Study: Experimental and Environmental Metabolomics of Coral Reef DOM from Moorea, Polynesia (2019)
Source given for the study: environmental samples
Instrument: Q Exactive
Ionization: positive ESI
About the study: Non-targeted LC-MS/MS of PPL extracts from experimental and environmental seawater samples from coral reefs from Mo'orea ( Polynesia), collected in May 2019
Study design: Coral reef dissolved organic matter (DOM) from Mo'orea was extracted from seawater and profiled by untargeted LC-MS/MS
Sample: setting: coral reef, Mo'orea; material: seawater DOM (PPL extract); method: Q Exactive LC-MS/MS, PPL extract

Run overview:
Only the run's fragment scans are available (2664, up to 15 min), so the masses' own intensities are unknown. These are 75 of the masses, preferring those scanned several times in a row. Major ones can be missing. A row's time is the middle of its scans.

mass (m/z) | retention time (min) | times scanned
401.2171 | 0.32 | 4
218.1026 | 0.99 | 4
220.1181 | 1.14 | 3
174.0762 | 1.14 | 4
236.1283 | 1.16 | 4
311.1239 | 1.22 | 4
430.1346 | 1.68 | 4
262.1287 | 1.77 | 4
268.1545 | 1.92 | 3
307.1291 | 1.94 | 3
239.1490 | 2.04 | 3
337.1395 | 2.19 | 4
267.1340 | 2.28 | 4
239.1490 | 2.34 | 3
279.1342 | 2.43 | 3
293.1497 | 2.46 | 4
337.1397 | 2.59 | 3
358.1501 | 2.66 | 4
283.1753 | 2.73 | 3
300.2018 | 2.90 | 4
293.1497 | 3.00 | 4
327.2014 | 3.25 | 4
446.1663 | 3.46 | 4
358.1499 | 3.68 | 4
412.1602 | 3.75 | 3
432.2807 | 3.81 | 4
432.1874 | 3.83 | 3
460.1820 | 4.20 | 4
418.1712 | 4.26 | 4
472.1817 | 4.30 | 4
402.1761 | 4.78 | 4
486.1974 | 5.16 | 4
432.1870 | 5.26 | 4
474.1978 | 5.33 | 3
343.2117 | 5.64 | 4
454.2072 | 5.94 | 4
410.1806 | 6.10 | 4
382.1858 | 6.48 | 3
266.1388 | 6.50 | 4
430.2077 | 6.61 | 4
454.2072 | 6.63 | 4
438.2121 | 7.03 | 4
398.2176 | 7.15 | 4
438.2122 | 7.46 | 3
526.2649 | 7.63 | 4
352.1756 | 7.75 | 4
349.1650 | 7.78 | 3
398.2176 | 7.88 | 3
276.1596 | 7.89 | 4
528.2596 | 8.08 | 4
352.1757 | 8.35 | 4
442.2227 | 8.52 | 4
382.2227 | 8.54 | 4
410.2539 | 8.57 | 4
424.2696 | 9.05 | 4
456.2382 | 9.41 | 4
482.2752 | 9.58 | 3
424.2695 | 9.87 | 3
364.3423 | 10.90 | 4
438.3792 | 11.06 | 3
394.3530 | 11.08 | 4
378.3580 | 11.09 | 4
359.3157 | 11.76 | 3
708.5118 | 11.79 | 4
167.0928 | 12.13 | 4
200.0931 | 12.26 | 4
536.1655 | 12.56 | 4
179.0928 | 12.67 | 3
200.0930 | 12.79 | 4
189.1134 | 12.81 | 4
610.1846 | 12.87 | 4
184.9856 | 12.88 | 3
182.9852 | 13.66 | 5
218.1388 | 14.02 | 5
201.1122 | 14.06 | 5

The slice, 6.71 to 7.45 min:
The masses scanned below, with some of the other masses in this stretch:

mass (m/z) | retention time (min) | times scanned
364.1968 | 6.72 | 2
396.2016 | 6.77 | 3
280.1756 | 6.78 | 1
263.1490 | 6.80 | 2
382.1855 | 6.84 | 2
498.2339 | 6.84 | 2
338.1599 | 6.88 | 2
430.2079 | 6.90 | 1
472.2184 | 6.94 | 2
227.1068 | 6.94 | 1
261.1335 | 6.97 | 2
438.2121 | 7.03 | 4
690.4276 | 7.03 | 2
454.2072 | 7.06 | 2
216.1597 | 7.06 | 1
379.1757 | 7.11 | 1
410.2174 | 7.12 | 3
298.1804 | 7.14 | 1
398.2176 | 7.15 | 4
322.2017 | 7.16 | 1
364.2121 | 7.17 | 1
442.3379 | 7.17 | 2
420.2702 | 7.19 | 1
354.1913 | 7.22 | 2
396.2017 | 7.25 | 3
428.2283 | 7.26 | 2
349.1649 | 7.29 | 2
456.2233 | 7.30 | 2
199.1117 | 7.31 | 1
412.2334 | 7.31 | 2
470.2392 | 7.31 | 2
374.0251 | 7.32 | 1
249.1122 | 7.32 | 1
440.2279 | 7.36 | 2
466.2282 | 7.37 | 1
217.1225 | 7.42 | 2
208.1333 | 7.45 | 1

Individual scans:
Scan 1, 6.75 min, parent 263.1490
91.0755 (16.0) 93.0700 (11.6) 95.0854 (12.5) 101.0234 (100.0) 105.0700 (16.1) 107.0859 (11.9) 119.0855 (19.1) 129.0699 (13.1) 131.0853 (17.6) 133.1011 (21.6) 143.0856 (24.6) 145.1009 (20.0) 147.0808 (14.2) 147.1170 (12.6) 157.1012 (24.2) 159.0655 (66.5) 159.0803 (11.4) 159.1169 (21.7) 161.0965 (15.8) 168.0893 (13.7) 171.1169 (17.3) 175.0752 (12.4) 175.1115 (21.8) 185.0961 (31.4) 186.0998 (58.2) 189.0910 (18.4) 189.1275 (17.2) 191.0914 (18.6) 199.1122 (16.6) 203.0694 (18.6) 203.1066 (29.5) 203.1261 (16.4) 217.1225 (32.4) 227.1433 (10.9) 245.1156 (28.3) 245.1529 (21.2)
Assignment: Likely formula C12H22O6 ([M+H]+, ion C12H23O6+). Confidence 0.79.
Peak assignments:
- 191.0914: C8H15O5+ loss of C4H8O
- 175.0752: C11H11O2+
- 161.0965: C11H13O+
- 159.0803: C11H11O+
- 159.0655: C7H11O4+
- 147.1170: C11H15+
- 147.0808: C10H11O+
- 145.1009: C11H13+
- 143.0856: C11H11+
- 133.1011: C10H13+
- 131.0853: C10H11+
- 129.0699: C10H9+
- 119.0855: C9H11+
- 107.0859: C8H11+
- 105.0700: C8H9+
- 101.0234: C4H5O3+
- 95.0854: C7H11+
- 93.0700: C7H9+
- 91.0755: C4H11O2+

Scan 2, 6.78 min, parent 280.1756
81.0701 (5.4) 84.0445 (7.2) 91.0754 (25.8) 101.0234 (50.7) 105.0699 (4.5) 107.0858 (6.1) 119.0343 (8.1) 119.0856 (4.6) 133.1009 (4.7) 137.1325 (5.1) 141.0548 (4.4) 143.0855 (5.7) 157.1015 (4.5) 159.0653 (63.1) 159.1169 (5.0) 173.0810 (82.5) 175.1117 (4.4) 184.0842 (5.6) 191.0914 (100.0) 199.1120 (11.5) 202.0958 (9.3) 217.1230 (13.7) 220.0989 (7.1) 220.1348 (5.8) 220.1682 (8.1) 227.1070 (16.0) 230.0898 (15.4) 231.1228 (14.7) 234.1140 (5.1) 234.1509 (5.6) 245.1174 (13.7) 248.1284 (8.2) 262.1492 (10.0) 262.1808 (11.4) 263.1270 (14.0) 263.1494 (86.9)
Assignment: Comes out with scan 1, and together they fit one molecule, C12H22O6, as [M+H]+ there and [M+NH4]+ here. So this ion is probably C12H26NO6+.
Peak assignments:
- 263.1494: C12H23O6+ loss of NH3
- 231.1228: C11H19O5+
- 191.0914: C8H15O5+ loss of C4H11NO
- 143.0855: C11H11+
- 141.0548: C7H9O3+
- 137.1325: C10H17+
- 133.1009: C10H13+
- 119.0856: C9H11+
- 119.0343: C4H7O4+
- 107.0858: C8H11+
- 105.0699: C8H9+
- 101.0234: C4H5O3+
- 91.0754: C4H11O2+
- 81.0701: C6H9+

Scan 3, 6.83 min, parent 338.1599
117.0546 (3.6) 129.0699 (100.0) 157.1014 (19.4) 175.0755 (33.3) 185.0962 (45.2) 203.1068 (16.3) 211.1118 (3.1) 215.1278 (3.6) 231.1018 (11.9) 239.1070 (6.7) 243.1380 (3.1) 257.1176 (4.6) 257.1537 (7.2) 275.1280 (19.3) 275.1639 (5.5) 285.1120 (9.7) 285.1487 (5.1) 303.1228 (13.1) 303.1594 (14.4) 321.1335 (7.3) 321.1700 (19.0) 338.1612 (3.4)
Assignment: Composition C17H24NO6+; not identified further. Confidence 0.97.
Peak assignments:
- 338.1612: C17H24NO6+ (precursor)
- 321.1335: C17H21O6+ loss of NH3
- 303.1228: C17H19O5+ loss of H2O + NH3
- 285.1120: C17H17O4+ loss of 2 H2O + NH3
- 275.1280: C16H19O4+ loss of CH5NO2
- 257.1176: C16H17O3+
- 239.1070: C16H15O2+
- 231.1018: C14H15O3+
- 203.1068: C13H15O2+
- 185.0962: C13H13O+
- 175.0755: C11H11O2+
- 157.1014: C12H13+
- 129.0699: C10H9+

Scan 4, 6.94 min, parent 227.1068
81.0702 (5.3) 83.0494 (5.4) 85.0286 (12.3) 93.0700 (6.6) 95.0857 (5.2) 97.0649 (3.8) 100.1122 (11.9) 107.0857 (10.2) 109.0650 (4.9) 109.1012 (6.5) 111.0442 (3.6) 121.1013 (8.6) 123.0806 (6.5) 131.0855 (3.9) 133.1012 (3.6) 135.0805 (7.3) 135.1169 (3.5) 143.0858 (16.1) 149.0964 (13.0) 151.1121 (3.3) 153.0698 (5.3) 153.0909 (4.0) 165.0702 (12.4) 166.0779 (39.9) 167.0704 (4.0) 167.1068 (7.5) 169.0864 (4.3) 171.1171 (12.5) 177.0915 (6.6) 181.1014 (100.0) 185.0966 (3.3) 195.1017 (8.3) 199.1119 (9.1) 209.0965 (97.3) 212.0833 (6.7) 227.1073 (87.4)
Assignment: Composition C15H15O2+; not identified further. Confidence 1.00.
Peak assignments:
- 227.1073: C15H15O2+ (precursor)
- 209.0965: C15H13O+ loss of H2O
- 199.1119: C14H15O+ loss of CO
- 181.1014: C14H13+ loss of CH2O2
- 177.0915: C11H13O2+ loss of C4H2
- 171.1171: C13H15+ loss of C2O2
- 166.0779: C13H10+•
- 165.0702: C13H9+ loss of C2H6O2
- 153.0698: C12H9+ loss of C3H6O2
- 143.0858: C11H11+ loss of C4H4O2
- 135.0805: C9H11O+ loss of C6H4O
- 123.0806: C8H11O+
- 109.0650: C7H9O+
- 107.0857: C8H11+
- 95.0857: C7H11+
- 93.0700: C7H9+
- 85.0286: C4H5O2+
- 83.0494: C5H7O+
- 81.0702: C6H9+

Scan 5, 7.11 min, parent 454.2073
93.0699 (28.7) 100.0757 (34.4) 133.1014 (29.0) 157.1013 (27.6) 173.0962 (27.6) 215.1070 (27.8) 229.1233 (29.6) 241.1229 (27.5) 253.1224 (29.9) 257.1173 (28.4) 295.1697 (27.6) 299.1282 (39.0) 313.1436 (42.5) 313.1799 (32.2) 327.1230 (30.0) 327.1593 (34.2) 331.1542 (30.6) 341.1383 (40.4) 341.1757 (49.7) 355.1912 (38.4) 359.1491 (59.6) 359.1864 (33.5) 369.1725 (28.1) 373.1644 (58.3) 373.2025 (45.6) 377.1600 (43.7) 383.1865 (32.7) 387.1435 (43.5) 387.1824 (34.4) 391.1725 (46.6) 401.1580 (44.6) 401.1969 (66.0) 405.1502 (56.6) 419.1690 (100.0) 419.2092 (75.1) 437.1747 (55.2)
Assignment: Composition C22H32NO9+; not identified further. Confidence 1.00.
Peak assignments:
- 387.1435: C21H23O7+
- 377.1600: C20H25O7+ loss of C2H7NO2
- 373.1644: C21H25O6+
- 359.1864: C21H27O5+ loss of CH5NO4
- 359.1491: C20H23O6+
- 341.1757: C21H25O4+
- 341.1383: C20H21O5+
- 331.1542: C19H23O5+
- 327.1593: C20H23O4+
- 327.1230: C19H19O5+
- 313.1799: C20H25O3+
- 313.1436: C19H21O4+
- 295.1697: C20H23O2+
- 257.1173: C16H17O3+
- 241.1229: C16H17O2+
- 229.1233: C15H17O2+
- 215.1070: C14H15O2+
- 173.0962: C12H13O+
- 157.1013: C12H13+
- 133.1014: C10H13+
- 93.0699: C7H9+

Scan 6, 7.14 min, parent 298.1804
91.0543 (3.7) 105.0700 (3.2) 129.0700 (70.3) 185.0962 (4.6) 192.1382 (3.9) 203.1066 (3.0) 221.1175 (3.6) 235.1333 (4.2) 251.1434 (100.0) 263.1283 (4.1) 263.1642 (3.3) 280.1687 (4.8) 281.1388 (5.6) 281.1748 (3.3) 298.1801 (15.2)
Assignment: Composition C19H24NO2+; not identified further. Confidence 1.00.
Peak assignments:
- 298.1801: C19H24NO2+ (precursor)
- 251.1434: C18H19O+ loss of CH5NO
- 185.0962: C13H13O+
- 129.0700: C10H9+

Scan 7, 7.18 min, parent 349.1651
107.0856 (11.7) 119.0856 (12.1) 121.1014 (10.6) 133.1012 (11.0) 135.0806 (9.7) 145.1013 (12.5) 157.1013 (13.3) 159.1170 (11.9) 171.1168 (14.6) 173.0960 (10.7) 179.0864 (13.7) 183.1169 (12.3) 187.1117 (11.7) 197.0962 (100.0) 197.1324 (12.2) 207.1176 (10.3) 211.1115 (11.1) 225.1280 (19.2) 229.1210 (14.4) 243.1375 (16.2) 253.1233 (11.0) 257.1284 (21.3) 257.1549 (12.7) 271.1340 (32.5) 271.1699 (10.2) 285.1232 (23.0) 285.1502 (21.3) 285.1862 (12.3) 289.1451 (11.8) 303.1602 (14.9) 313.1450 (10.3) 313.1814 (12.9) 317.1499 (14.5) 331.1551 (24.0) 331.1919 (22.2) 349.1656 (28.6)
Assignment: Likely formula C19H24O6 ([M+H]+, ion C19H25O6+). Confidence 0.78.
Peak assignments:
- 349.1656: C19H25O6+ (precursor)
- 331.1551: C19H23O5+ loss of H2O
- 303.1602: C18H23O4+ loss of CH2O2
- 271.1699: C18H23O2+ loss of CH2O4
- 271.1340: C17H19O3+ loss of C2H6O3
- 253.1233: C17H17O2+
- 243.1375: C16H19O2+
- 225.1280: C16H17O+
- 211.1115: C15H15O+
- 207.1176: C16H15+
- 197.1324: C15H17+
- 197.0962: C14H13O+
- 187.1117: C13H15O+
- 183.1169: C14H15+
- 179.0864: C14H11+
- 173.0960: C12H13O+
- 171.1168: C13H15+
- 159.1170: C12H15+
- 157.1013: C12H13+
- 145.1013: C11H13+
- 135.0806: C9H11O+
- 133.1012: C10H13+
- 121.1014: C9H13+
- 119.0856: C9H11+
- 107.0856: C8H11+

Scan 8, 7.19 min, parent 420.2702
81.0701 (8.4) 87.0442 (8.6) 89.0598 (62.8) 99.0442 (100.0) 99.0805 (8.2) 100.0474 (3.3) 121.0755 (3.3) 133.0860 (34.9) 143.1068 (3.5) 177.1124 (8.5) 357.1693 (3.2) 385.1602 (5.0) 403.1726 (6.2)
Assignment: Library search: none. Formula: undetermined. Fragments with one fitting formula: 133.0860 C6H13O3+, 99.0805 C6H11O+, 99.0442 C5H7O2+, 89.0598 C4H9O2+, 87.0442 C4H7O2+, 81.0701 C6H9+.

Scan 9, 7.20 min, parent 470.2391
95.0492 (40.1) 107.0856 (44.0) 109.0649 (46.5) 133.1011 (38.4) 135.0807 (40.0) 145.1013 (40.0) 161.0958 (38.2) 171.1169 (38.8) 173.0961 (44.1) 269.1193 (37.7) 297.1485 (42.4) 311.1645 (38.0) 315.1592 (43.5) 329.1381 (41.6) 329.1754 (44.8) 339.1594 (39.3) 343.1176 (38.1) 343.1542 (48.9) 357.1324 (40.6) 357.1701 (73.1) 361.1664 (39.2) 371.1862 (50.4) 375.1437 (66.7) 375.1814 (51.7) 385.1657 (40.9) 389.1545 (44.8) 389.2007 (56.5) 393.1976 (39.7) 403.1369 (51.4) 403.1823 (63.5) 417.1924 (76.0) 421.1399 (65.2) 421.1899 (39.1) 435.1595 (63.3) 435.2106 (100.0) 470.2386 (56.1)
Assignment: Composition C23H36NO9+; not identified further. Confidence 0.99.
Peak assignments:
- 470.2386: C23H36NO9+ (precursor)
- 417.1924: C23H29O7+ loss of 2 H2O + NH3
- 385.1657: C22H25O6+
- 375.1814: C21H27O6+
- 375.1437: C20H23O7+
- 371.1862: C22H27O5+
- 357.1701: C21H25O5+
- 343.1542: C20H23O5+
- 339.1594: C21H23O4+
- 329.1754: C20H25O4+
- 311.1645: C20H23O3+
- 173.0961: C12H13O+
- 171.1169: C13H15+
- 161.0958: C11H13O+
- 145.1013: C11H13+
- 135.0807: C9H11O+
- 133.1011: C10H13+
- 109.0649: C7H9O+
- 107.0856: C8H11+
- 95.0492: C6H7O+

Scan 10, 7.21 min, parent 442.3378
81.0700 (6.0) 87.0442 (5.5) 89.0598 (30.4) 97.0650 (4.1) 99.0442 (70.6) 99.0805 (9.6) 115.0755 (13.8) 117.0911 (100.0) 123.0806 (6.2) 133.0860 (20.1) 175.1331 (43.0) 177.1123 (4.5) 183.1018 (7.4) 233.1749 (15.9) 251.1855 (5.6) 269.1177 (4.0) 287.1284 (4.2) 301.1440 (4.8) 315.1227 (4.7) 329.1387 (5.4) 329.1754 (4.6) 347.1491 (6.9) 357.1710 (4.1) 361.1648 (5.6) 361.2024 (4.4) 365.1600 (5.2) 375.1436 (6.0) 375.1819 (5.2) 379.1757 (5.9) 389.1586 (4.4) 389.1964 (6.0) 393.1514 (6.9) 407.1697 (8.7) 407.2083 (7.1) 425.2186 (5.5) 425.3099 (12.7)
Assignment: [M+NH4]+ of C21H44O8; a weak lead is PPG (7), CC(O)COC(C)COC(C)COC(C)COC(C)COC(C)COC(C)CO or something close to it. Confidence 0.57.
Ranked candidates for C21H44O8 [M+NH4]+:
- 0.08 PPG (7), CC(O)COC(C)COC(C)COC(C)COC(C)COC(C)COC(C)CO
- 0.03 OCCCOCCCOCCCOCCCOCCCOCCCOCCCO
- 0.89 something else
Peak assignments:
- 251.1855: C12H27O5+
- 233.1749: C12H25O4+
- 183.1018: C10H15O3+
- 177.1123: C8H17O4+
- 175.1331: C9H19O3+
- 133.0860: C6H13O3+
- 123.0806: C8H11O+
- 117.0911: C6H13O2+
- 115.0755: C6H11O2+
- 99.0805: C6H11O+
- 99.0442: C5H7O2+
- 97.0650: C6H9O+
- 89.0598: C4H9O2+
- 87.0442: C4H7O2+
- 81.0700: C6H9+

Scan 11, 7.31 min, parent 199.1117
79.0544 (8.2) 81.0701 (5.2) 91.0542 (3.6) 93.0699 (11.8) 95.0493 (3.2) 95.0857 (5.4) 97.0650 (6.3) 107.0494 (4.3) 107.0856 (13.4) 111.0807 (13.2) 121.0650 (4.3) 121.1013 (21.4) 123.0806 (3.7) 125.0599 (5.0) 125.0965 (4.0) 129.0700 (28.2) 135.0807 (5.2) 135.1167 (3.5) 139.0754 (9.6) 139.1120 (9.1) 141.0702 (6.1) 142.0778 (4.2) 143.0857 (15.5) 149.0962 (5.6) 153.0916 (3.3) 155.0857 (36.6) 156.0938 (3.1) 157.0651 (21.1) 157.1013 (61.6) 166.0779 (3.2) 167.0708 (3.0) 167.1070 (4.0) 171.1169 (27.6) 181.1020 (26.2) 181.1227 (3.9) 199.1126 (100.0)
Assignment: Composition C14H15O+; not identified further. Confidence 1.00.
Peak assignments:
- 199.1126: C14H15O+ (precursor)
- 181.1020: C14H13+ loss of H2O
- 171.1169: C13H15+ loss of CO
- 157.1013: C12H13+ loss of C2H2O
- 157.0651: C11H9O+ loss of C3H6
- 155.0857: C12H11+ loss of C2H4O
- 149.0962: C10H13O+ loss of C4H2
- 143.0857: C11H11+ loss of C3H4O
- 141.0702: C11H9+ loss of C3H6O
- 135.0807: C9H11O+ loss of C5H4
- 129.0700: C10H9+ loss of C4H6O
- 123.0806: C8H11O+ loss of C6H4
- 121.0650: C8H9O+ loss of C6H6
- 111.0807: C7H11O+ loss of C7H4
- 107.0856: C8H11+ loss of C6H4O
- 107.0494: C7H7O+ loss of C7H8
- 97.0650: C6H9O+
- 95.0857: C7H11+
- 95.0493: C6H7O+
- 93.0699: C7H9+
- 91.0542: C7H7+
- 81.0701: C6H9+
- 79.0544: C6H7+

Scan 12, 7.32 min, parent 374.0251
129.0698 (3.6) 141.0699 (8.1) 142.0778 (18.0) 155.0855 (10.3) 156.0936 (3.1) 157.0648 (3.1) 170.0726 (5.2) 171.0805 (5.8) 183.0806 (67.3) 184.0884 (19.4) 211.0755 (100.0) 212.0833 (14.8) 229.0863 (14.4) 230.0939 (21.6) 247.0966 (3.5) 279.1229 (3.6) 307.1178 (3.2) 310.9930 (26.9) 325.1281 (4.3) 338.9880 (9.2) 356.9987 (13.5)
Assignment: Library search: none. Formula candidates: C18H13ClNO4S+ 0.41. Losses from the precursor: NH3 to 356.9987. Fragments with one fitting formula: 155.0855 C12H11+, 141.0699 C11H9+.

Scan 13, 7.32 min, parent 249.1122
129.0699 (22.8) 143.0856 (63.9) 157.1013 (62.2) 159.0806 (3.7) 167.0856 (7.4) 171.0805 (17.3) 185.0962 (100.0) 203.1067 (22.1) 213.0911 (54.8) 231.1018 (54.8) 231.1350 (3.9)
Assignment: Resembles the [M+H]+ spectrum of Zaluzanin C, 15-hydroxy (C=C1C(=O)OC2C1CCC(=C)C1CC(O)C(CO)C12, m/z 265.1434); the precursor differs by -CH4. (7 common, 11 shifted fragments) Formula C14H16O4, [M+H]+. The scaffold is a hypothesis.
Peak assignments:
- 231.1018: C14H15O3+ loss of H2O
- 213.0911: C14H13O2+ loss of 2 H2O
- 203.1067: C13H15O2+ loss of CH2O2
- 185.0962: C13H13O+ loss of CH2O2 + H2O
- 171.0805: C12H11O+ loss of C2H6O3
- 167.0856: C13H11+
- 159.0806: C11H11O+ loss of C3H6O3
- 157.1013: C12H13+ loss of C2H4O4
- 143.0856: C11H11+
- 129.0699: C10H9+

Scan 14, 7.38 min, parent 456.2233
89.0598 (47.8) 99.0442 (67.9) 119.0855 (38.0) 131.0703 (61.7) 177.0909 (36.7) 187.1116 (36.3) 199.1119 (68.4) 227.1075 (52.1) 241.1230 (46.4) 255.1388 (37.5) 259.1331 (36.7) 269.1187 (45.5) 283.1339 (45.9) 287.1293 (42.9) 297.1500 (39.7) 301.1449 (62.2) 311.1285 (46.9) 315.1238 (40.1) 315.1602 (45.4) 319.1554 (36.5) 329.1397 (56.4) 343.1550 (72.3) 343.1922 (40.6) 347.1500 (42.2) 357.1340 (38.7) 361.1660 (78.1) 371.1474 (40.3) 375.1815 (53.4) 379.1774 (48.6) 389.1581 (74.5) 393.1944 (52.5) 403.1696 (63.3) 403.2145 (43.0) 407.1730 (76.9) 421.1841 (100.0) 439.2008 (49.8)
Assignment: Likely formula C22H30O9 ([M+NH4]+, ion C22H34NO9+).

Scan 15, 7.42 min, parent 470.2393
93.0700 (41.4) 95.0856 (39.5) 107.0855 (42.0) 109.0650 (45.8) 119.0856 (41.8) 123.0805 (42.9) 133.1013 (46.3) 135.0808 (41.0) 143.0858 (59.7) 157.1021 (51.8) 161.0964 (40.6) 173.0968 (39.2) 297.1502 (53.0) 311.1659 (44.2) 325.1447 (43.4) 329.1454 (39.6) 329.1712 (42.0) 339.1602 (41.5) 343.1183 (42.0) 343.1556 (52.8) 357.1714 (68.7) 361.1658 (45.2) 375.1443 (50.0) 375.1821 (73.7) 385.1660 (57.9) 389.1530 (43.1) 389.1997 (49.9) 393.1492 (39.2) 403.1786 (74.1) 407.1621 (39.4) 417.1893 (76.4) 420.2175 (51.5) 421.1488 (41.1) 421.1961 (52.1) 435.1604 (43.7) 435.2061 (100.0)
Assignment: Likely formula C23H32O9 ([M+NH4]+, ion C23H36NO9+).

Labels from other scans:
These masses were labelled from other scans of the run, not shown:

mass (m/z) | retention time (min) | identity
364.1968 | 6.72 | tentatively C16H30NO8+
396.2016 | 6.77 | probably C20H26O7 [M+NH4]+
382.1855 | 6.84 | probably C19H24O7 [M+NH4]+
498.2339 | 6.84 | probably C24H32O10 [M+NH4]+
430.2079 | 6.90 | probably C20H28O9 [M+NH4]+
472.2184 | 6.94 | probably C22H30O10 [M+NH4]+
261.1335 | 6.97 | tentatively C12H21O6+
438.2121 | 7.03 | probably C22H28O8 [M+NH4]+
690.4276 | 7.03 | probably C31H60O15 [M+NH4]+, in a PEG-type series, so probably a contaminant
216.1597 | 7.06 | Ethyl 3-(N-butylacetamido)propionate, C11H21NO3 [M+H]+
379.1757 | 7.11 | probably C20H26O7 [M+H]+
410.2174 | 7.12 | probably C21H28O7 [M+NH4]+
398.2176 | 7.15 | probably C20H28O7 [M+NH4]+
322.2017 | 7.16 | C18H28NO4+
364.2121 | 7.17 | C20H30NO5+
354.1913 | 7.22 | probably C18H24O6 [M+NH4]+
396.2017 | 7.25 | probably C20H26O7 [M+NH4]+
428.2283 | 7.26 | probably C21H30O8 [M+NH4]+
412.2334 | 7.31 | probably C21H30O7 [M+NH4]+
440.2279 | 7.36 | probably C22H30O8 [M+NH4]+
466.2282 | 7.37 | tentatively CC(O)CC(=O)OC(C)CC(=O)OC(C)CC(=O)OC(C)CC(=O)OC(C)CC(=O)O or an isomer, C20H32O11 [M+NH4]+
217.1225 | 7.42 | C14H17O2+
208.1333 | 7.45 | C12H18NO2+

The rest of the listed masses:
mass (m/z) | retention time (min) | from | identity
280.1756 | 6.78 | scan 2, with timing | probably [M+NH4]+ of the molecule that gives 263.1490 (C12H22O6)
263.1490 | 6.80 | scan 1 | probably C12H22O6 [M+H]+
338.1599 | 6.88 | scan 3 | C17H24NO6+
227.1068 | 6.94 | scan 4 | C15H15O2+
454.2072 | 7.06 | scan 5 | C22H32NO9+
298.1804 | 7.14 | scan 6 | C19H24NO2+
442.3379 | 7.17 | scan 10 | tentatively PPG (7) or an isomer, C21H44O8 [M+NH4]+, usually a lab contaminant
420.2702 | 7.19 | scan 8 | not assigned
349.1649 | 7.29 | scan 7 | probably C19H24O6 [M+H]+
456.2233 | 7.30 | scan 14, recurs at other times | probably C22H30O9 [M+NH4]+ (perhaps background, or a peak's tail)
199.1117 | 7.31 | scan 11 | C14H15O+
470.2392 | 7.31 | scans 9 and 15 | probably C23H32O9 [M+NH4]+
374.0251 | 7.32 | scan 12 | not assigned
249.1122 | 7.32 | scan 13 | probably C14H16O4 [M+H]+

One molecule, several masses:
- At 6.80 min, 2 masses probably come from one molecule, C12H22O6: 263.1490 [M+H]+ and 280.1756 [M+NH4]+.